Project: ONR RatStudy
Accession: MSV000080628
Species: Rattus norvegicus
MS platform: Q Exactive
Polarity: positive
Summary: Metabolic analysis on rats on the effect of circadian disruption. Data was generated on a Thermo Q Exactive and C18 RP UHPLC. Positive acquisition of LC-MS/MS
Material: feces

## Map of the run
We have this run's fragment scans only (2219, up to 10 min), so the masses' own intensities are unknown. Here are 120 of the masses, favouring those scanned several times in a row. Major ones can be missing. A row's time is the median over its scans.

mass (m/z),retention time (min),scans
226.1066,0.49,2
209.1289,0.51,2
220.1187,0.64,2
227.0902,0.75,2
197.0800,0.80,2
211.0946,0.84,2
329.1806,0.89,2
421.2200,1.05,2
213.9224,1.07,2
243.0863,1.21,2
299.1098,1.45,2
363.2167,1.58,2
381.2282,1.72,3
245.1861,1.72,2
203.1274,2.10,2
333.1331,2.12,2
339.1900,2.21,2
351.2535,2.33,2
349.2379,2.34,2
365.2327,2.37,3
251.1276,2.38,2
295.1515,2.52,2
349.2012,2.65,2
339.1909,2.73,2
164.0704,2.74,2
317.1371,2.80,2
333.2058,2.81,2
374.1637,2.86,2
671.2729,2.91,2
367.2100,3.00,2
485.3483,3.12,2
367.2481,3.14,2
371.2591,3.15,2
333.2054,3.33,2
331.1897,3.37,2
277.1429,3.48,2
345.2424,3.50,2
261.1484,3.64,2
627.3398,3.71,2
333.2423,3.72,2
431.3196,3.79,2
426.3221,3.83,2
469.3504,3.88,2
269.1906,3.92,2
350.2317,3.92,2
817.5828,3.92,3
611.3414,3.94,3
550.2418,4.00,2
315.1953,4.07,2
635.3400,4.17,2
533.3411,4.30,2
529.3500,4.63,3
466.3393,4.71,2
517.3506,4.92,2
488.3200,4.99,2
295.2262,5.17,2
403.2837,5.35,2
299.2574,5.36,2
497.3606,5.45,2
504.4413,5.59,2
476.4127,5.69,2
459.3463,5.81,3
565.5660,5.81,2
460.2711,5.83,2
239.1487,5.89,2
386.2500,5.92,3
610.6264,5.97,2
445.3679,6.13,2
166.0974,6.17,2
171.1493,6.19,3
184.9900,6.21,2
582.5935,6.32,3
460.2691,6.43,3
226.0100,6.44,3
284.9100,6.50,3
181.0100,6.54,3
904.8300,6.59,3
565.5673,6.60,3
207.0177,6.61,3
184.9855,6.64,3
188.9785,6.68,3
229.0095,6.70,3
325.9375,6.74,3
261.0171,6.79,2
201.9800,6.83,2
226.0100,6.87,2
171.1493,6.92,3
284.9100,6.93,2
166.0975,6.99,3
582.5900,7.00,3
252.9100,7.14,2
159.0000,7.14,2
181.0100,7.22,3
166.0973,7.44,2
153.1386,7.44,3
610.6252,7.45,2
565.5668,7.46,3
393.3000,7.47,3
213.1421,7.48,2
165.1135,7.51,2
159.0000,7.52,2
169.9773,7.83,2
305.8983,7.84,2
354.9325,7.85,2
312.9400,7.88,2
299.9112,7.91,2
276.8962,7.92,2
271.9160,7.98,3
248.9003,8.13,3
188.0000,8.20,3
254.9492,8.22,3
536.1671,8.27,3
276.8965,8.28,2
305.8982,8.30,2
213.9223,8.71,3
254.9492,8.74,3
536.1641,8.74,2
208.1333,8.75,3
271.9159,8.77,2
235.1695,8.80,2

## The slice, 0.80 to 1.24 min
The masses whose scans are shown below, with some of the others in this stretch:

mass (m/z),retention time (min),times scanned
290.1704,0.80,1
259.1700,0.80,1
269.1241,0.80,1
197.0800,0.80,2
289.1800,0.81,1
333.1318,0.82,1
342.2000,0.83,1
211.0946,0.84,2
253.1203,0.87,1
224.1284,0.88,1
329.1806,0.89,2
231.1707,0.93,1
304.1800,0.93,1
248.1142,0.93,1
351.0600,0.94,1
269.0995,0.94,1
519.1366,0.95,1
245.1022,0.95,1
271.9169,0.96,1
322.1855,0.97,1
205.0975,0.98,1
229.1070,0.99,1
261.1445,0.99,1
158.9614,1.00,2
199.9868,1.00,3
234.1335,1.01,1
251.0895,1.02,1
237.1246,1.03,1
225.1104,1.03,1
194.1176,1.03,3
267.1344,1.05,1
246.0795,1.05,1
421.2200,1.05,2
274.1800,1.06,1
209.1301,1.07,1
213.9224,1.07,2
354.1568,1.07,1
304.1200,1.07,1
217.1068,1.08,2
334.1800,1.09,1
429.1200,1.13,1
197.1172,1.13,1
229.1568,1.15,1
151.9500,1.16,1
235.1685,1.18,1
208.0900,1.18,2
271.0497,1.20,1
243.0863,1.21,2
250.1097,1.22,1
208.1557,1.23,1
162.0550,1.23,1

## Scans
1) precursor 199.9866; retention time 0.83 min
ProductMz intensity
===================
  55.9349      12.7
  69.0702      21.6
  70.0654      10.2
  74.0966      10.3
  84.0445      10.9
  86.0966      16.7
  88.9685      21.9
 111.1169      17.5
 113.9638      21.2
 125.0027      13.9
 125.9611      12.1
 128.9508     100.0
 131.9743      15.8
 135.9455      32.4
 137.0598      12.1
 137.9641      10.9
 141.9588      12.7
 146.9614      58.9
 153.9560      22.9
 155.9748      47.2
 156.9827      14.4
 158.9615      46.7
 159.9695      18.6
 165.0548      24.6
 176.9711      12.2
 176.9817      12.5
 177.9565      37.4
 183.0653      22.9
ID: Reads as inorganic or metal-containing ion.

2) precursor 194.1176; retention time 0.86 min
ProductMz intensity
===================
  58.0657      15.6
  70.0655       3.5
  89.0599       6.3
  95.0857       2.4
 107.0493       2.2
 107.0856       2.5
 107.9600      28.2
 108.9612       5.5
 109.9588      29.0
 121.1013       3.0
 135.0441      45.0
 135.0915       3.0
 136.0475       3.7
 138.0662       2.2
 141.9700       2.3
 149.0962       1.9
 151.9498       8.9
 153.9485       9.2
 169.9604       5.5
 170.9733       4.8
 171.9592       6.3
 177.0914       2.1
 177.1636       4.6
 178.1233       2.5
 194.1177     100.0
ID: Likely formula C11H15NO2 ([M+H]+, ion C11H16NO2+).

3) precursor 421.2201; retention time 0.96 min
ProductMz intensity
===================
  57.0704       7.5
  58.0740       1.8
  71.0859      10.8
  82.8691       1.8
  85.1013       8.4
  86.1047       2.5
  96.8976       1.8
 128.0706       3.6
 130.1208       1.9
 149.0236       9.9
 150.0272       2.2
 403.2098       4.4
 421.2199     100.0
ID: Tentative composition C21H34NaO7+. A better scan would help confirm this.
Peaks: 57.0704 C4H9+; 71.0859 C5H11+; 85.1013 C6H13+; 149.0236 C8H5O3+; 403.2098 C21H32NaO6+ loss of H2O; 421.2199 C21H34NaO7+ precursor

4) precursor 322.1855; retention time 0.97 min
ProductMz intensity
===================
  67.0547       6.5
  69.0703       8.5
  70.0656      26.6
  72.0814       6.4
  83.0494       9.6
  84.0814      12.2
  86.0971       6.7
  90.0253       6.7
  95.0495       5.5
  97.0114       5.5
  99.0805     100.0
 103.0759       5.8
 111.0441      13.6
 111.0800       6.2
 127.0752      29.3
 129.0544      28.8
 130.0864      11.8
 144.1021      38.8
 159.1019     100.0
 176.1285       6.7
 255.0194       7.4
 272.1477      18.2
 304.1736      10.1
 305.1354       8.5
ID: The ion is best explained as C14H28NO7+.
Peaks: 67.0547 C5H7+; 69.0703 C5H9+; 70.0656 C4H8N+; 72.0814 C4H10N+; 83.0494 C5H7O+; 84.0814 C5H10N+; 86.0971 C5H12N+; 95.0495 C6H7O+; 99.0805 C6H11O+; 103.0759 C5H11O2+; 111.0441 C6H7O2+; 111.0800 C7H11O+; 127.0752 C7H11O2+ loss of C7H17NO5; 129.0544 C6H9O3+ loss of C8H19NO4; 130.0864 C6H12NO2+ loss of C8H16O5; 144.1021 C7H14NO2+ loss of C7H14O5; 159.1019 C8H15O3+ loss of C6H13NO4; 176.1285 C8H18NO3+ loss of C6H10O4; 272.1477 C13H22NO5+; 304.1736 C14H26NO6+ loss of H2O

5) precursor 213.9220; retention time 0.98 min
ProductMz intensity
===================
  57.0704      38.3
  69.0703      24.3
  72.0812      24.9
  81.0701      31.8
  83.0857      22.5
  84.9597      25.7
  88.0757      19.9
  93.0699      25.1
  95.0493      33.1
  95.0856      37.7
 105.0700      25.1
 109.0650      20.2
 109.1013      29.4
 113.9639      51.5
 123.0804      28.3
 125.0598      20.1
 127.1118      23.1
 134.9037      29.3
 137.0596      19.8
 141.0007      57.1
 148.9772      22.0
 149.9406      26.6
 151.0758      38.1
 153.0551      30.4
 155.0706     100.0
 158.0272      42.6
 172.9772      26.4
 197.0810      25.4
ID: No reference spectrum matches. No formula scored well.

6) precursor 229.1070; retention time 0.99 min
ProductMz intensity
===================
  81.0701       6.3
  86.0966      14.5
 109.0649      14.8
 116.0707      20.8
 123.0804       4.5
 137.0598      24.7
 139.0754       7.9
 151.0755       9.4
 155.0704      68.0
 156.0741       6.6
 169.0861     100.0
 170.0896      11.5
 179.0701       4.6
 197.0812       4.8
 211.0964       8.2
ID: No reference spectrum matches. No formula scored well. Neutral losses: C2H4O2 to 169.0861. Fragments with one fitting formula: 86.0966 C5H12N+, 81.0701 C6H9+.

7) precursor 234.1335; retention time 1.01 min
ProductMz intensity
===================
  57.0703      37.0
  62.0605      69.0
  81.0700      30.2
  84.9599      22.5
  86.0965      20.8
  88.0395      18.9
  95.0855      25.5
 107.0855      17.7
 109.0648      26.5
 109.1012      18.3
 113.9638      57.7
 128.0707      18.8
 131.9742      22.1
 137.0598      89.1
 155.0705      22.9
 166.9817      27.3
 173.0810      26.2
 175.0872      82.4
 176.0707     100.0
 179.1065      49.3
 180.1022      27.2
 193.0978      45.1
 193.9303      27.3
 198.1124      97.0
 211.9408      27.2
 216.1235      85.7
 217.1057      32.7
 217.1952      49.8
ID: Likely formula C10H19NO5 ([M+H]+, ion C10H20NO5+).
Peaks: 57.0703 C4H9+ loss of C6H11NO5; 62.0605 C2H8NO+ loss of C8H12O4; 81.0700 C6H9+ loss of C4H11NO5; 86.0965 C5H12N+ loss of C5H8O5; 88.0395 C3H6NO2+ loss of C7H14O3; 95.0855 C7H11+ loss of C3H9NO5; 107.0855 C8H11+; 109.0648 C7H9O+; 109.1012 C8H13+ loss of C2H7NO5; 128.0707 C6H10NO2+ loss of C4H10O3; 137.0598 C8H9O2+; 155.0705 C8H11O3+; 173.0810 C8H13O4+ loss of C2H7NO; 180.1022 C10H14NO2+ loss of 3 H2O; 198.1124 C10H16NO3+ loss of 2 H2O; 216.1235 C10H18NO4+ loss of H2O; 217.1057 C10H17O5+ loss of NH3

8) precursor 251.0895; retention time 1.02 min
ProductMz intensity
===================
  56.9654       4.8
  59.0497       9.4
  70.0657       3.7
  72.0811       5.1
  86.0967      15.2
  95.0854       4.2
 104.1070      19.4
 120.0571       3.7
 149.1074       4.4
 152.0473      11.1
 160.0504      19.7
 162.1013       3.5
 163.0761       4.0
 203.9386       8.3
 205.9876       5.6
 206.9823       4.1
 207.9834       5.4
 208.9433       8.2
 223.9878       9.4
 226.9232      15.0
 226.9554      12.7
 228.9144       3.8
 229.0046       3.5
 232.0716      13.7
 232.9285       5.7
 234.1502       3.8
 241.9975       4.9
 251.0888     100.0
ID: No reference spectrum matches. No formula scored well. Fragments with one fitting formula: 104.1070 C5H14NO+, 95.0854 C7H11+, 86.0967 C5H12N+, 72.0811 C4H10N+, 70.0657 C4H8N+, 59.0497 C3H7O+. Commonly read as 104.1070 (choline), 86.0967 (leucine or isoleucine immonium), 70.0657 (proline immonium), though other structures fit.

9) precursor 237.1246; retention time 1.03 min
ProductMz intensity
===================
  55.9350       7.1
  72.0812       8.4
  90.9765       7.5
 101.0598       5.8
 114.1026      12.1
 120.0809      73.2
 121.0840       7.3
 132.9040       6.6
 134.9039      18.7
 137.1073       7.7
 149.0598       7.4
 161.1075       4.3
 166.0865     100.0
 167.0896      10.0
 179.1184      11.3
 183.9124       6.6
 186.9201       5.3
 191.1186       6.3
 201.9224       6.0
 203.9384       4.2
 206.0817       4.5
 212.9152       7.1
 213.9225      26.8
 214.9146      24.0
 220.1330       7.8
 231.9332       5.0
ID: Likely formula C12H16N2O3 ([M+H]+, ion C12H17N2O3+). A better scan would help confirm this.
Peaks: 72.0812 C4H10N+ loss of C8H7NO3; 101.0598 C5H9O2+ loss of C7H8N2O; 120.0809 C8H10N+ loss of C4H7NO3; 137.1073 C8H13N2+ loss of C4H4O3; 149.0598 C9H9O2+ loss of C3H8N2O; 161.1075 C10H13N2+ loss of C2H4O3; 166.0865 C9H12NO2+ loss of C3H5NO; 179.1184 C10H15N2O+ loss of C2H2O2; 191.1186 C11H15N2O+ loss of CH2O2; 206.0817 C11H12NO3+ loss of CH5N
Possible structures for C12H16N2O3 [M+H]+ (probability): Ala-phe, CC(N)C(=O)NC(Cc1ccccc1)C(=O)O (0.35); beta-Ala-Phe, NCCC(=O)NC(Cc1ccccc1)C(=O)O (0.06); other (0.59)

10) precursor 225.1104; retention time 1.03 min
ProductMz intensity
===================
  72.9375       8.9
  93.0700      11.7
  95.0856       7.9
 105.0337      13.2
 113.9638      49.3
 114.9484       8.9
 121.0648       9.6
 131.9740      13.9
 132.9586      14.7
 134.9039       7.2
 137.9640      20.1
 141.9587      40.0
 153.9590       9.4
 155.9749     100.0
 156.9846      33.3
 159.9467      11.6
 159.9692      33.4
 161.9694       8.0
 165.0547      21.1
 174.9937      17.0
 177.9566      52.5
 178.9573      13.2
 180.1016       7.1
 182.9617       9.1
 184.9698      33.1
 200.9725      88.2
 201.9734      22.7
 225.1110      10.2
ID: Tentative composition C10H18NaO4+. The call may need more than this one scan. Much of the strong signal is not assigned to this ion.

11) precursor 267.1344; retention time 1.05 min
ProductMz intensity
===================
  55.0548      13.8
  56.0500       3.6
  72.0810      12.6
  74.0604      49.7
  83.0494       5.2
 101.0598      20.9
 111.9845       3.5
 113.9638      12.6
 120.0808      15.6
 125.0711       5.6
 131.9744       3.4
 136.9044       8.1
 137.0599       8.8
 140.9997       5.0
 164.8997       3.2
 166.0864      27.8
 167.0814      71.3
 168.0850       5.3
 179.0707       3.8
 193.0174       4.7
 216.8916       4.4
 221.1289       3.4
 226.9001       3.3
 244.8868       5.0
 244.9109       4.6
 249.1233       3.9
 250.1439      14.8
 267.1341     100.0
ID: Tentatively H-Thr-Phe-OH, CC(O)C(N)C(=O)NC(Cc1ccccc1)C(=O)O or a related isomer (C13H18N2O4, [M+H]+).
Peaks: 55.0548 C4H7+; 56.0500 C3H6N+; 72.0810 C4H10N+ loss of C9H9NO4; 74.0604 C3H8NO+ loss of C10H11NO3; 83.0494 C5H7O+ loss of C8H12N2O3; 101.0598 C5H9O2+ loss of C8H10N2O2; 120.0808 C8H10N+ loss of C5H9NO4; 125.0711 C6H9N2O+ loss of C7H10O3; 137.0599 C8H9O2+ loss of C5H10N2O2; 166.0864 C9H12NO2+ loss of C4H7NO2; 167.0814 C8H11N2O2+ loss of C5H8O2; 179.0707 C10H11O3+ loss of C3H8N2O; 221.1289 C12H17N2O2+ loss of CH2O2; 249.1233 C13H17N2O3+ loss of H2O; 267.1341 C13H19N2O4+ precursor

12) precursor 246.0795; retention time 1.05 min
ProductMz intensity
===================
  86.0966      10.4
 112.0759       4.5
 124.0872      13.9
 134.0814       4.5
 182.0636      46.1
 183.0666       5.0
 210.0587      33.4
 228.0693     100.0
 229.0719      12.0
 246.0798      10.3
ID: Tentative composition C10H16NO4S+.
Peaks: 86.0966 C5H12N+ loss of C5H4O4S; 112.0759 C6H10NO+ loss of C4H6O3S; 134.0814 C5H12NO3+ loss of C5H4OS; 182.0636 C9H12NOS+ loss of CH2O2 + H2O; 210.0587 C10H12NO2S+ loss of 2 H2O; 228.0693 C10H14NO3S+ loss of H2O; 246.0798 C10H16NO4S+ precursor

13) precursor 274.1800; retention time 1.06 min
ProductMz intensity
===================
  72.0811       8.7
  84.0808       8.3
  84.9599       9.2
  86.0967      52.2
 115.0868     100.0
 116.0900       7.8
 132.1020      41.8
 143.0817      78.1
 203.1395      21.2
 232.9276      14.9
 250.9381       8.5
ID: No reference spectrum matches. No formula scored well. Fragments with one fitting formula: 86.0967 C5H12N+, 84.0808 C5H10N+, 72.0811 C4H10N+. Commonly read as 86.0967 (leucine or isoleucine immonium), though other structures fit.

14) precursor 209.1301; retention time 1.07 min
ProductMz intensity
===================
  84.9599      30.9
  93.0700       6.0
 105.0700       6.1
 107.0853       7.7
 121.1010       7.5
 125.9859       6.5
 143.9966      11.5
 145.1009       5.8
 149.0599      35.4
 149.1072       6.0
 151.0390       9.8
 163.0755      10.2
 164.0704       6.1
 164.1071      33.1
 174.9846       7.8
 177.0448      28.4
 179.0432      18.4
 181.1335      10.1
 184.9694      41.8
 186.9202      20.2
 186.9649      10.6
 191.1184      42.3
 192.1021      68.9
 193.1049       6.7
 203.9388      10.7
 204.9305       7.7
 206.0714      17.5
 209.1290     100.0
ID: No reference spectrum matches. No formula scored well. Fragments with one fitting formula: 149.1072 C9H13N2+, 145.1009 C11H13+, 107.0853 C8H11+, 105.0700 C8H9+, 93.0700 C7H9+.

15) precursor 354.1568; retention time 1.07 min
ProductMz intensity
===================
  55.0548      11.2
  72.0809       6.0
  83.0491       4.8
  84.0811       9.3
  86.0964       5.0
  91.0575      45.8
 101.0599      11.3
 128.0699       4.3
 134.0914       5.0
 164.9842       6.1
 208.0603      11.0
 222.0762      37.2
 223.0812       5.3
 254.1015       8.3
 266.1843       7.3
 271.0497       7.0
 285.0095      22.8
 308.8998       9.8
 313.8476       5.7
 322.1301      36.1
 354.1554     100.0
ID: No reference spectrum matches. No formula scored well. Neutral losses: CH4O to 322.1301. Fragments with one fitting formula: 86.0964 C5H12N+, 84.0811 C5H10N+, 72.0809 C4H10N+, 55.0548 C4H7+. Commonly read as 84.0811 (lysine or pipecolate immonium), though other structures fit.

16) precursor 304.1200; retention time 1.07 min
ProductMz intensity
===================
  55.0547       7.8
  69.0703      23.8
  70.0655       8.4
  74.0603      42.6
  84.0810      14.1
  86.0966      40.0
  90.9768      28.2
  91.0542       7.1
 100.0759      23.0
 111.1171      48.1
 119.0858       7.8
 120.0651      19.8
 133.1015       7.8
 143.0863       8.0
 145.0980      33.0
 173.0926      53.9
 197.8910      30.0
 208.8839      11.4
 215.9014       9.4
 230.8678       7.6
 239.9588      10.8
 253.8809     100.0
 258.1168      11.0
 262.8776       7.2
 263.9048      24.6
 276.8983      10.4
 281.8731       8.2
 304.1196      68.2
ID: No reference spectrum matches. No formula scored well. Fragments with one fitting formula: 143.0863 C11H11+, 133.1015 C10H13+, 120.0651 C4H10NO3+, 119.0858 C9H11+, 111.1171 C8H15+, 91.0542 C7H7+, 86.0966 C5H12N+, 84.0810 C5H10N+, 74.0603 C3H8NO+, 70.0655 C4H8N+, 69.0703 C5H9+, 55.0547 C4H7+. Commonly read as 86.0966 (leucine or isoleucine immonium), though other structures fit.

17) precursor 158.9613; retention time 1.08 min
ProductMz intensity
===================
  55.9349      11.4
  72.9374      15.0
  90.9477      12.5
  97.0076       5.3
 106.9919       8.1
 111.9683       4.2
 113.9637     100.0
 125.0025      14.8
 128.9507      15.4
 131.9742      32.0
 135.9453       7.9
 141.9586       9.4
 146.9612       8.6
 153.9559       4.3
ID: Reads as salt cluster ion.

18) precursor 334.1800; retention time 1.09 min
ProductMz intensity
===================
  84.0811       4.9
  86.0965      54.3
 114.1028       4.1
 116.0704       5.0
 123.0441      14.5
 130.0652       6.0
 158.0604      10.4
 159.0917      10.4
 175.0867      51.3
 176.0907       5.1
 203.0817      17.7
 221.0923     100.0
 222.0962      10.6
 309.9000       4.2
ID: Tentative composition C14H28N3O4S+. The call may need more than this one scan.
Peaks: 84.0811 C5H10N+; 86.0965 C5H12N+; 114.1028 C5H12N3+; 116.0704 C5H10NO2+; 123.0441 C7H7O2+; 130.0652 C9H8N+; 158.0604 C10H8NO+; 159.0917 C10H11N2+; 175.0867 C10H11N2O+

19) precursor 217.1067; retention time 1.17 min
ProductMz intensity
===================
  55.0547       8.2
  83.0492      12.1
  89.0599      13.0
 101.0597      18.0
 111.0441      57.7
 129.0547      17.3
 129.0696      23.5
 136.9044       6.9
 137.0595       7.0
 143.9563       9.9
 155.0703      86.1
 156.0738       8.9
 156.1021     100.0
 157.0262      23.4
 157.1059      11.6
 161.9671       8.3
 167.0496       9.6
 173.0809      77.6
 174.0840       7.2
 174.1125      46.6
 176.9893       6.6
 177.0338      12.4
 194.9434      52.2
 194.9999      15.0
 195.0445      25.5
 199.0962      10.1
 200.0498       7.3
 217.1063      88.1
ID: Tentative composition C9H14N4NaO+. A better scan would help confirm this.

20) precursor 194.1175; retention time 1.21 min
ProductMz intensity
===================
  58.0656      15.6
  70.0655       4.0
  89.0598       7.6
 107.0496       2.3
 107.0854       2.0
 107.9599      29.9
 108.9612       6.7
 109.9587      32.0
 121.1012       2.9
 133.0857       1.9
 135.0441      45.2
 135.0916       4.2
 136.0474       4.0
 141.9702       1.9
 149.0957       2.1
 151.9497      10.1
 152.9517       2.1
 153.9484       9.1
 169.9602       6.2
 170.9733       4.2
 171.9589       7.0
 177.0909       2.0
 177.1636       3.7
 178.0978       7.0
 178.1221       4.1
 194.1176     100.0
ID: Likely formula C11H15NO2 ([M+H]+, ion C11H16NO2+).

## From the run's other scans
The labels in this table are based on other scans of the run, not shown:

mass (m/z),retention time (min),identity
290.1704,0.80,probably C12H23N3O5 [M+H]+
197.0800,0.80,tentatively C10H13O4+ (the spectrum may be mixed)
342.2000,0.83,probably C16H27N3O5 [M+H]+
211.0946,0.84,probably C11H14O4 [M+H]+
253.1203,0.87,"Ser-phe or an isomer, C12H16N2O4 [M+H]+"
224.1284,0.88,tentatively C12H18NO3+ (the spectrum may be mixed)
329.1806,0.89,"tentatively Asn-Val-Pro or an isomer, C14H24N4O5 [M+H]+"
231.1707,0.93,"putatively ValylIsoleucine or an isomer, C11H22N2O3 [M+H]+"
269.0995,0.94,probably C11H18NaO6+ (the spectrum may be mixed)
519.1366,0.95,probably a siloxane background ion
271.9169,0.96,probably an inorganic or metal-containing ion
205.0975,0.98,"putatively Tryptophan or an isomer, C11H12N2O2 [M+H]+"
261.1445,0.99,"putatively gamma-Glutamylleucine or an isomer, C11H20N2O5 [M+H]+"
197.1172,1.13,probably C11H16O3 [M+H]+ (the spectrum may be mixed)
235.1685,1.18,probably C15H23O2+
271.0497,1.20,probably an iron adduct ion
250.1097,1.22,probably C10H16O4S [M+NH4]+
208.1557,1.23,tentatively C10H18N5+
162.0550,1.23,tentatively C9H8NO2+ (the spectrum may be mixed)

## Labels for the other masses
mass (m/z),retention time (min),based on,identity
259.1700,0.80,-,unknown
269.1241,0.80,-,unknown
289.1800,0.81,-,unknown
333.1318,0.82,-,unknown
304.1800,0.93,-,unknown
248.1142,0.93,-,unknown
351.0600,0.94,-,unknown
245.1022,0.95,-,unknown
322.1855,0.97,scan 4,C14H28NO7+
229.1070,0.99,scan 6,unknown
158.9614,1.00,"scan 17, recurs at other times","probably a salt cluster ion (perhaps background, or a peak's tail)"
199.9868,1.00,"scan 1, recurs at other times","probably an inorganic or metal-containing ion (perhaps background, or a peak's tail)"
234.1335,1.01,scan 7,probably C10H19NO5 [M+H]+
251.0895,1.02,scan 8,unknown
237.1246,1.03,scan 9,probably C12H16N2O3 [M+H]+
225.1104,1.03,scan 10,tentatively C10H18NaO4+ (the spectrum may be mixed)
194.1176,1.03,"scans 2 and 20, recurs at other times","probably C11H15NO2 [M+H]+ (perhaps background, or a peak's tail)"
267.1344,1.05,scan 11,"tentatively H-Thr-Phe-OH or an isomer, C13H18N2O4 [M+H]+"
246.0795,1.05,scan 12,tentatively C10H16NO4S+
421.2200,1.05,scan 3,tentatively C21H34NaO7+
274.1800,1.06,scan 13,unknown
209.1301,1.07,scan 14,unknown
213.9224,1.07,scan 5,unknown
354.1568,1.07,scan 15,unknown
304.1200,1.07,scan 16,unknown
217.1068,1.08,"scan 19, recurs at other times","tentatively C9H14N4NaO+ (perhaps background, or a peak's tail)"
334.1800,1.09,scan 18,tentatively C14H28N3O4S+
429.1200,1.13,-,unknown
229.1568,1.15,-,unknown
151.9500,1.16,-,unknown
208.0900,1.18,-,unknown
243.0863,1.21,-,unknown